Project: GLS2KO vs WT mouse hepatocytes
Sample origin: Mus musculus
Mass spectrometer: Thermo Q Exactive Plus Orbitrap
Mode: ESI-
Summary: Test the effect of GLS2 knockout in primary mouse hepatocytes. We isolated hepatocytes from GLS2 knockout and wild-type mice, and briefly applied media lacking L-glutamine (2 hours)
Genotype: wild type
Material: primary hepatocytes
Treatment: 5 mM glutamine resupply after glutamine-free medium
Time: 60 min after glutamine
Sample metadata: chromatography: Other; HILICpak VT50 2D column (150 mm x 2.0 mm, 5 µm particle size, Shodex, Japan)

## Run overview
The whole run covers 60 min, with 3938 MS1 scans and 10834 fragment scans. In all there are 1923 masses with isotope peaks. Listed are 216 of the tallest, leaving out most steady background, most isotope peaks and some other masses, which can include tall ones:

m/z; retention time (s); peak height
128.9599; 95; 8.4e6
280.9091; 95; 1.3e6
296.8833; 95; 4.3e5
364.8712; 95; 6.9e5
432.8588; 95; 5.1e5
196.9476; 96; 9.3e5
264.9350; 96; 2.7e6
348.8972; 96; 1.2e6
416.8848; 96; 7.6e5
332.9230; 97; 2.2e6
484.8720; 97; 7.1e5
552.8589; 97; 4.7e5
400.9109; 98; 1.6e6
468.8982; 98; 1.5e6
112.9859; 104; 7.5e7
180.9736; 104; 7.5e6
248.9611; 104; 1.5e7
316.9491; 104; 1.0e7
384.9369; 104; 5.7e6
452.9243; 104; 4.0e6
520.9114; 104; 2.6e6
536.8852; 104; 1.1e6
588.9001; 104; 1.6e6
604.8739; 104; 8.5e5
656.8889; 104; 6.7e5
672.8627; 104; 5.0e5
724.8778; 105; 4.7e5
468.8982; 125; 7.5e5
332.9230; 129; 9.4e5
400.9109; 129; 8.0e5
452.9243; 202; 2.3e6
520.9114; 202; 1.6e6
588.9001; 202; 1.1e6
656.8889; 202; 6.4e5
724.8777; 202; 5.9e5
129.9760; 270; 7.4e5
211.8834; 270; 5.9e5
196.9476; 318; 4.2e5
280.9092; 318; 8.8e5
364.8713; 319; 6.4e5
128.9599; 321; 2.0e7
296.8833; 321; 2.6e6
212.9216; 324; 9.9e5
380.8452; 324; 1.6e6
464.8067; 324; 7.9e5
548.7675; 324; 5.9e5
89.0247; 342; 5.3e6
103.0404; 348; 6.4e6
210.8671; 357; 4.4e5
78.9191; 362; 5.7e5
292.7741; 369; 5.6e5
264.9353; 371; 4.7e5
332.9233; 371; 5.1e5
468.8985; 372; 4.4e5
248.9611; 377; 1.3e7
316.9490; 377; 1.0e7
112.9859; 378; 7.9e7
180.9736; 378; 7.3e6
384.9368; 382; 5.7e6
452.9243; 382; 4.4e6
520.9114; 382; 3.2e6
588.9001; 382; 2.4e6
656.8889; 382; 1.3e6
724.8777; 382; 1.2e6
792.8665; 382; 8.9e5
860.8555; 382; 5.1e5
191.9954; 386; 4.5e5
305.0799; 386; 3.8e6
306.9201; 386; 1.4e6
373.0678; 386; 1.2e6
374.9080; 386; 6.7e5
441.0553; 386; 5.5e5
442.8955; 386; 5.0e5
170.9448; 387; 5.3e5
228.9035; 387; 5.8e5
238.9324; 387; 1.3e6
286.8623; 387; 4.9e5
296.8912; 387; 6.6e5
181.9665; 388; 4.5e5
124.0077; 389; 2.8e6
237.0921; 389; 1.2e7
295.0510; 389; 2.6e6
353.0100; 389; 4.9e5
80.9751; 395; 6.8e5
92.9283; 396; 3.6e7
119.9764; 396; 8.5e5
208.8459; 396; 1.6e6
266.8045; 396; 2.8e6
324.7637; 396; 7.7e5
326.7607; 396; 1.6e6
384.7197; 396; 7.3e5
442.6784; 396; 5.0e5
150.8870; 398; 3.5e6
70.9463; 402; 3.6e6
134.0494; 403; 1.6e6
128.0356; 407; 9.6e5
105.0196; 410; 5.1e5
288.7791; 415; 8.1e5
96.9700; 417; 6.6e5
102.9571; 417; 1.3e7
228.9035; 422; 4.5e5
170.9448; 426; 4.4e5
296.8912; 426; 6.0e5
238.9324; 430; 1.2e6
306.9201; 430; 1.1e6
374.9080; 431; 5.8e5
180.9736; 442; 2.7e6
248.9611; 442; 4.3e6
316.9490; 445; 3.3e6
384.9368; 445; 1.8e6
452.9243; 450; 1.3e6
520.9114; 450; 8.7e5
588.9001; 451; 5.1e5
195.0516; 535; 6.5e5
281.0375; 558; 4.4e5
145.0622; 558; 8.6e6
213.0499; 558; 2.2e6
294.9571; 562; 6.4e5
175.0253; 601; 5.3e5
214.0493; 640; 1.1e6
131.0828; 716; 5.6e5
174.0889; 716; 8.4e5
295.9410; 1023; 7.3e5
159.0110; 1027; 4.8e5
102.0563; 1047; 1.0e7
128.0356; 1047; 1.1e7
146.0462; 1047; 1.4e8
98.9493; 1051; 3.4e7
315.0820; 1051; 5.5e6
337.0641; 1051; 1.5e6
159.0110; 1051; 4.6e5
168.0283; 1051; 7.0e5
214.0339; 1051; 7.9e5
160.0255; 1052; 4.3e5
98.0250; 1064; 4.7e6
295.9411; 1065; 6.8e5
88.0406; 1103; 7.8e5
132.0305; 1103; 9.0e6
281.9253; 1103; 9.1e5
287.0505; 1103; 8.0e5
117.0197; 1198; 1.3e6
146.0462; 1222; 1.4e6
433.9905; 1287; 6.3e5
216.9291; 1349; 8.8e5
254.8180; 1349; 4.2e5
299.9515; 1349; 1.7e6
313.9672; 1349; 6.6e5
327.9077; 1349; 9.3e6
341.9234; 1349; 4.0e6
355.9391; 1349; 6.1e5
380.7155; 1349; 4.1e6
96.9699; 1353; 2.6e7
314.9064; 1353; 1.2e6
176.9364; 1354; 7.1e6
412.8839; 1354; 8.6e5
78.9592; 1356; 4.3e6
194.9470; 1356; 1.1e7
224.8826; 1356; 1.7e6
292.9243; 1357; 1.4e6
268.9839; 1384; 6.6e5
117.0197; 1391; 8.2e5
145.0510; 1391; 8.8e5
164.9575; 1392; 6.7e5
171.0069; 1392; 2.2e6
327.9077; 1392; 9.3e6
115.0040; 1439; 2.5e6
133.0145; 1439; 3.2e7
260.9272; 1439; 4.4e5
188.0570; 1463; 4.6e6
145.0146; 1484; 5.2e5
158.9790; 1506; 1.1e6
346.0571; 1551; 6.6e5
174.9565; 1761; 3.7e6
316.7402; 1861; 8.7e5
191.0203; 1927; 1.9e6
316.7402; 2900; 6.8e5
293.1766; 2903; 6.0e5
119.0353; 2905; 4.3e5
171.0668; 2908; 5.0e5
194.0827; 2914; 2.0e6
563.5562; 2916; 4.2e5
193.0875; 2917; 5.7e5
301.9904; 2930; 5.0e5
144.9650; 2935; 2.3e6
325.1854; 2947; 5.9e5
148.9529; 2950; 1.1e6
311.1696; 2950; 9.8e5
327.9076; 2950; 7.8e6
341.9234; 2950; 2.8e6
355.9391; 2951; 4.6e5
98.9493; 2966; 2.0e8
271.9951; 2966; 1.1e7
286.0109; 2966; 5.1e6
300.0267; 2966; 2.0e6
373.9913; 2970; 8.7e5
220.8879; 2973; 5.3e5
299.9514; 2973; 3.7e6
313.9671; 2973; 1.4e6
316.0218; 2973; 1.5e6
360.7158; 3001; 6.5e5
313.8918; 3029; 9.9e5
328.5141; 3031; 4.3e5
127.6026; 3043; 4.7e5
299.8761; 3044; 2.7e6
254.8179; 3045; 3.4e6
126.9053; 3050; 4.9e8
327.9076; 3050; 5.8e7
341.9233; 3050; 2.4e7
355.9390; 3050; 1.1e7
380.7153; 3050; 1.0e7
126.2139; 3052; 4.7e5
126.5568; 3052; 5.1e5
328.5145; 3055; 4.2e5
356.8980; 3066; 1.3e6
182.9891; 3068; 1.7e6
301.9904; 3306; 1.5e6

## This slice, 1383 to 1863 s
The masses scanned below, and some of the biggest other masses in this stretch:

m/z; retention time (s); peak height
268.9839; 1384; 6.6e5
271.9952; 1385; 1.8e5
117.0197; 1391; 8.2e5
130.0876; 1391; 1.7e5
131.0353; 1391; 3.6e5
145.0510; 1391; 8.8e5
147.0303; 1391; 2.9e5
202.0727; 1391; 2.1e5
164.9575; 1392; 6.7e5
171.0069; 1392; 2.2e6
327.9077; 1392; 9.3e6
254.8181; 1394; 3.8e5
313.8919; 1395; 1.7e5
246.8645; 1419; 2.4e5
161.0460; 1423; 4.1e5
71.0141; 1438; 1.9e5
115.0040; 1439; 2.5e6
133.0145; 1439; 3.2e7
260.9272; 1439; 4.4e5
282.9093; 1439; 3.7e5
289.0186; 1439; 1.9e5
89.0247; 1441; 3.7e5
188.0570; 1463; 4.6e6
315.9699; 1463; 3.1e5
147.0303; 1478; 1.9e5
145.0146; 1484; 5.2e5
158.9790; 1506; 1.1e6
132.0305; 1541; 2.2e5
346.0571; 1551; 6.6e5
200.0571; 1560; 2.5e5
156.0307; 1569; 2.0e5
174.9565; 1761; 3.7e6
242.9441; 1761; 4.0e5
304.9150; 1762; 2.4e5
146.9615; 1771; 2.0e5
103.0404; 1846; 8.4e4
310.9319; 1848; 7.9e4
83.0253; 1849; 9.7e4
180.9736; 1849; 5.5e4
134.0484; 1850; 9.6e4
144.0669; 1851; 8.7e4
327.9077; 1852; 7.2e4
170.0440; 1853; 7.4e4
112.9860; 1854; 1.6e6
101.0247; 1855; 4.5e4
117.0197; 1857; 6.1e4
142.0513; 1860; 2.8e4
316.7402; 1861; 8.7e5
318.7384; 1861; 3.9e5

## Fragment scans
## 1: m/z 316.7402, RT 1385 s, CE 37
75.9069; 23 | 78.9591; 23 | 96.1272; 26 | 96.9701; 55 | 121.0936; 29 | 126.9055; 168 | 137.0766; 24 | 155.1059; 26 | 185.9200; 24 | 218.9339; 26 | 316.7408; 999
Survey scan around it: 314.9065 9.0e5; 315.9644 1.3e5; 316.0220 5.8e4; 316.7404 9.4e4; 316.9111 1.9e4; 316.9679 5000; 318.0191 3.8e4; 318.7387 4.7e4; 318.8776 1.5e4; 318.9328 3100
Reads as inorganic or metal-containing ion. (p = 0.65)

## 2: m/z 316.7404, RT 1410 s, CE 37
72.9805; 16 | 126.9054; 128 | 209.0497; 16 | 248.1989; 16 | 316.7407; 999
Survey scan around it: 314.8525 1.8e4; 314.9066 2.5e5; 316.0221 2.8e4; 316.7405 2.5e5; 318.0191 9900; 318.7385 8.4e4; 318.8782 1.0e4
Reads as inorganic or metal-containing ion. (p = 0.65)

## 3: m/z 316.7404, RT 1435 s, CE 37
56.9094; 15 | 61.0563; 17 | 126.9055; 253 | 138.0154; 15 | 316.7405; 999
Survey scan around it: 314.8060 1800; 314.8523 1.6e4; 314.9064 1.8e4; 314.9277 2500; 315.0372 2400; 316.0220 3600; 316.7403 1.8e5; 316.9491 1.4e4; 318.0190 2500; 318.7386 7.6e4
Reads as inorganic or metal-containing ion. (p = 0.65)

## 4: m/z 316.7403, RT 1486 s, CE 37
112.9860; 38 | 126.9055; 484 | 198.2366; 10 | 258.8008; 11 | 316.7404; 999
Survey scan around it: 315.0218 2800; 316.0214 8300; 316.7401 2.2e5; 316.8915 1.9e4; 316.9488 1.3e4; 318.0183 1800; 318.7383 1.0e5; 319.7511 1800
Reads as inorganic or metal-containing ion. (p = 0.65)

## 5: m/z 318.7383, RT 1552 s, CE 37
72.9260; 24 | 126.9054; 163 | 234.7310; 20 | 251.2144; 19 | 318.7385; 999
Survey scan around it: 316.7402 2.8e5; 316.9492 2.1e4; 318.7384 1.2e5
Reads as inorganic or metal-containing ion. (p = 0.65)

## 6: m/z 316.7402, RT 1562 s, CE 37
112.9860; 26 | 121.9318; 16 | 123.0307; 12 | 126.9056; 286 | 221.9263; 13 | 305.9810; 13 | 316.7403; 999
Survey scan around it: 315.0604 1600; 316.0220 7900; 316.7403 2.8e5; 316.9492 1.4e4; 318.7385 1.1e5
Reads as inorganic or metal-containing ion. (p = 0.65)

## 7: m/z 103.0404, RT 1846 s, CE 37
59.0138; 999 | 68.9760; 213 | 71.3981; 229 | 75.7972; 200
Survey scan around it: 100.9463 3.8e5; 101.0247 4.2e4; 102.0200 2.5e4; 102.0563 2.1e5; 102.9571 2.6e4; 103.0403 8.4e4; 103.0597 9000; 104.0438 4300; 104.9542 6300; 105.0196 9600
The ion is C4H7O3-. A better scan would help confirm this. (p = 0.98).
Peaks: m/z 59.0138 C2H3O2-

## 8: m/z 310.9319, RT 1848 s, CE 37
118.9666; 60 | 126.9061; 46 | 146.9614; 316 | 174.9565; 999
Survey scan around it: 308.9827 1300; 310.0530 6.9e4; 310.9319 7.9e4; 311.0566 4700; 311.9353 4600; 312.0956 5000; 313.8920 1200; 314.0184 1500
Reads as inorganic or metal-containing ion. A better scan would help confirm this. (p = 0.78)

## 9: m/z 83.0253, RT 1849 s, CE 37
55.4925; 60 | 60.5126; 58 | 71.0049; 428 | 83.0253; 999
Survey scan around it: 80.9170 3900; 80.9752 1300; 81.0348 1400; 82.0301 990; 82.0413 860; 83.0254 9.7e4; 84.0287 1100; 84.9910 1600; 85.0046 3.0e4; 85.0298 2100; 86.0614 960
The ion is C3H3N2O-. A better scan would help confirm this.

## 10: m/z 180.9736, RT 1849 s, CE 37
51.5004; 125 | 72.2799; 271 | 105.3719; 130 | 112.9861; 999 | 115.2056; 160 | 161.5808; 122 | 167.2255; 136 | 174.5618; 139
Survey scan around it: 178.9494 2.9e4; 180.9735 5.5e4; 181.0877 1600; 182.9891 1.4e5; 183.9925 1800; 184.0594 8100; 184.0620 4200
Best ion formula, uncertain: C3HF3NaO4-. Another ion of the same compound would help confirm this. Some main peaks are unassigned, so the spectrum may be mixed.

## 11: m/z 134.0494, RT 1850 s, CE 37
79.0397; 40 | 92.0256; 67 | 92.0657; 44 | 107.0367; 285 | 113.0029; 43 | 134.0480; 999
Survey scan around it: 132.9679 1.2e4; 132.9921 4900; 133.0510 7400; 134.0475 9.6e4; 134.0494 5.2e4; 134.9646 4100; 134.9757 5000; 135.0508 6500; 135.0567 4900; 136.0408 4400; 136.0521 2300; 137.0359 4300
No formula scored well. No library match.

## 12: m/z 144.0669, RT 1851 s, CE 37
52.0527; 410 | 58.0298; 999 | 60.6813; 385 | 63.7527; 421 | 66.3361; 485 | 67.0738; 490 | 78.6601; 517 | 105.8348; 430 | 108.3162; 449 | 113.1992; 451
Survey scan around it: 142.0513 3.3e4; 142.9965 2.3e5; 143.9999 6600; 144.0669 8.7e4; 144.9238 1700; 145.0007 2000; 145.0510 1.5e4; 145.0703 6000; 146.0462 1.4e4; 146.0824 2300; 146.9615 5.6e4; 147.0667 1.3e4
Likely formula C6H11NO3 ([M-H]-, ion C6H10NO3-). Some main peaks are unassigned, so the spectrum may be mixed.

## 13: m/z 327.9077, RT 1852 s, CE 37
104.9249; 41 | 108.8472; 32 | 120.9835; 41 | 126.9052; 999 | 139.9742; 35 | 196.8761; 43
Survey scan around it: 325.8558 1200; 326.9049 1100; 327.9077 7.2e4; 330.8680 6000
Reads as inorganic or metal-containing ion. (p = 0.65)

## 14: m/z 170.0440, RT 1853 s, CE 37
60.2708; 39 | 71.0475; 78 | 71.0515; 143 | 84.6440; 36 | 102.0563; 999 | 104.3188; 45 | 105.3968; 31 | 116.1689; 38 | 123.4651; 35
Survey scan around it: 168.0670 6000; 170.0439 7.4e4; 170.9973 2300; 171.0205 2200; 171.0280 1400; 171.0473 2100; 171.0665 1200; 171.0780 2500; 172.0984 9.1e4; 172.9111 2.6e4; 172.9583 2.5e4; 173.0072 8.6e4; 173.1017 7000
The ion is C5H9NNaO4-. Another ion of the same compound would help confirm this. (p = 0.90).
Peaks: m/z 102.0563 C4H8NO2-

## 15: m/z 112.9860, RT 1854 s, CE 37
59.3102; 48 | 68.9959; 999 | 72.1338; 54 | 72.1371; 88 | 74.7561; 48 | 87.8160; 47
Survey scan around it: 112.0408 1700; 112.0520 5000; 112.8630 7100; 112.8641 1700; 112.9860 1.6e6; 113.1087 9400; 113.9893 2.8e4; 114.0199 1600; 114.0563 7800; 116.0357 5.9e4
Likely formula C2HF3O2 ([M-H]-, ion C2F3O2-). A better scan would help confirm this. (p = 0.91).
Peaks: m/z 68.9959 CF3-
Candidates for C2HF3O2 [M-H]-, with the chance of each: Trifluoroacetic acid, O=C(O)C(F)(F)F 46% | 2,2-difluoro-2-hydroxyacetyl fluoride, O=C(F)C(O)(F)F 12% | fluoro 2,2-difluoroacetate, O=C(OF)C(F)F 3% | none of these 39%

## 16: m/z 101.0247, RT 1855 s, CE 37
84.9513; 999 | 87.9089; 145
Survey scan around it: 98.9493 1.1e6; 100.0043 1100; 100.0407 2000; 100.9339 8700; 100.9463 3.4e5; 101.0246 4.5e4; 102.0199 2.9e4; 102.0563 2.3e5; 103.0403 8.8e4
Best ion formula, uncertain: C4H5O3-. A better scan would help confirm this. The spectrum may be mixed.

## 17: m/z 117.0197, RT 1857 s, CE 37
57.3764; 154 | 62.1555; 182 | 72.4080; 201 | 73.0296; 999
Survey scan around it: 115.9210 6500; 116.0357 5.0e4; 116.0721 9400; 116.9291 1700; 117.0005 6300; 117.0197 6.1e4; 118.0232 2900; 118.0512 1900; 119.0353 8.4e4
The ion is C4H5O4-. A better scan would help confirm this. (p = 0.98).
Peaks: m/z 73.0296 C3H5O2-

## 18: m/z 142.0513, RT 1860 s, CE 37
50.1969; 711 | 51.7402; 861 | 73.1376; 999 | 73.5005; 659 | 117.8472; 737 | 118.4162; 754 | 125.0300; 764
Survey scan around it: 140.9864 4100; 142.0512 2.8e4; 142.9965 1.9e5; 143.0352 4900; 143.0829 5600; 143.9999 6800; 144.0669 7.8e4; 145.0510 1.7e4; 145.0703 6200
Best ion formula, uncertain: C6H8NO3-. Another ion of the same compound would help confirm this. Some main peaks are unassigned, so the spectrum may be mixed.

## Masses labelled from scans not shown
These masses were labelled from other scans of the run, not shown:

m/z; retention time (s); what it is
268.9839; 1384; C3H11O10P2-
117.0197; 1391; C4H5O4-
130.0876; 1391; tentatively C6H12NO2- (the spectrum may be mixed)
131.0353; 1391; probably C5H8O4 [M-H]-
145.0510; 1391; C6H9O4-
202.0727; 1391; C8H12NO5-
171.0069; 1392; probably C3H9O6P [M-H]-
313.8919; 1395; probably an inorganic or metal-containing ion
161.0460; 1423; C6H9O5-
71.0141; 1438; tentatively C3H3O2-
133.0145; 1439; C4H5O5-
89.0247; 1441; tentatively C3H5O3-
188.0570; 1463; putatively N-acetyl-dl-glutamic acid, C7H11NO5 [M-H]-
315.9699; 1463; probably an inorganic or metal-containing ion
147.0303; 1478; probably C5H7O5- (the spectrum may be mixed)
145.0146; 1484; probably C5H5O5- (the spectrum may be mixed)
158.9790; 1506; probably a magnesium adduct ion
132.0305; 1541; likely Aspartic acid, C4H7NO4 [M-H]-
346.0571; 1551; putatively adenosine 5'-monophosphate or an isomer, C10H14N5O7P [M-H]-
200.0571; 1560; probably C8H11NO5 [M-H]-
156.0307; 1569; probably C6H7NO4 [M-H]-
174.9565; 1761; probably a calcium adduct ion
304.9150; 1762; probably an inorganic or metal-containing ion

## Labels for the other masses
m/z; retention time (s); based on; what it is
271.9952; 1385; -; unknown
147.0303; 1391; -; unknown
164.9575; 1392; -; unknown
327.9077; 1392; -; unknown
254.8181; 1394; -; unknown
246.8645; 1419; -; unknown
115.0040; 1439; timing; probably [M-H-H2O]- of the molecule that gives 133.0145 (C4H6O5)
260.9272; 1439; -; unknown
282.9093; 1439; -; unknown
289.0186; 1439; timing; probably [2M+Na-2H]- of the molecule that gives 133.0145 (C4H6O5)
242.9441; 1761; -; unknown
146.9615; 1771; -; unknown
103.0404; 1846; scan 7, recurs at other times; probably C4H7O3- (perhaps background, or a peak's tail)
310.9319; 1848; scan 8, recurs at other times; probably an inorganic or metal-containing ion (perhaps background, or a peak's tail)
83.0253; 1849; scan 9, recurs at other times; probably C3H3N2O- (perhaps background, or a peak's tail)
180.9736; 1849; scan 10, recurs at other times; tentatively C3HF3NaO4- (the spectrum may be mixed) (perhaps background, or a peak's tail)
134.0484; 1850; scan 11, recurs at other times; unknown (perhaps background, or a peak's tail)
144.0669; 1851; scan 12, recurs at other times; probably C6H11NO3 [M-H]- (the spectrum may be mixed) (perhaps background, or a peak's tail)
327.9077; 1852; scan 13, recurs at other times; probably an inorganic or metal-containing ion (perhaps background, or a peak's tail)
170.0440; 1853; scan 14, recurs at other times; probably C5H9NNaO4- (perhaps background, or a peak's tail)
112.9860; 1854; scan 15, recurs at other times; probably C2HF3O2 [M-H]- (perhaps background, or a peak's tail)
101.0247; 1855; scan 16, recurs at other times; tentatively C4H5O3- (the spectrum may be mixed) (perhaps background, or a peak's tail)
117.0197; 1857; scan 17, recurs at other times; probably C4H5O4- (perhaps background, or a peak's tail)
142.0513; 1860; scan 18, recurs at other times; tentatively C6H8NO3- (the spectrum may be mixed) (perhaps background, or a peak's tail)
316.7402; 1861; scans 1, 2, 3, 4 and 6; probably an inorganic or metal-containing ion
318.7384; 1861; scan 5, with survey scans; probably an isotope peak of 316.7402

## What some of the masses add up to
- At 1439 s, 3 masses probably come from one molecule, C4H6O5: 133.0145 [M-H]-, 115.0040 [M-H-H2O]- and 289.0186 [2M+Na-2H]-.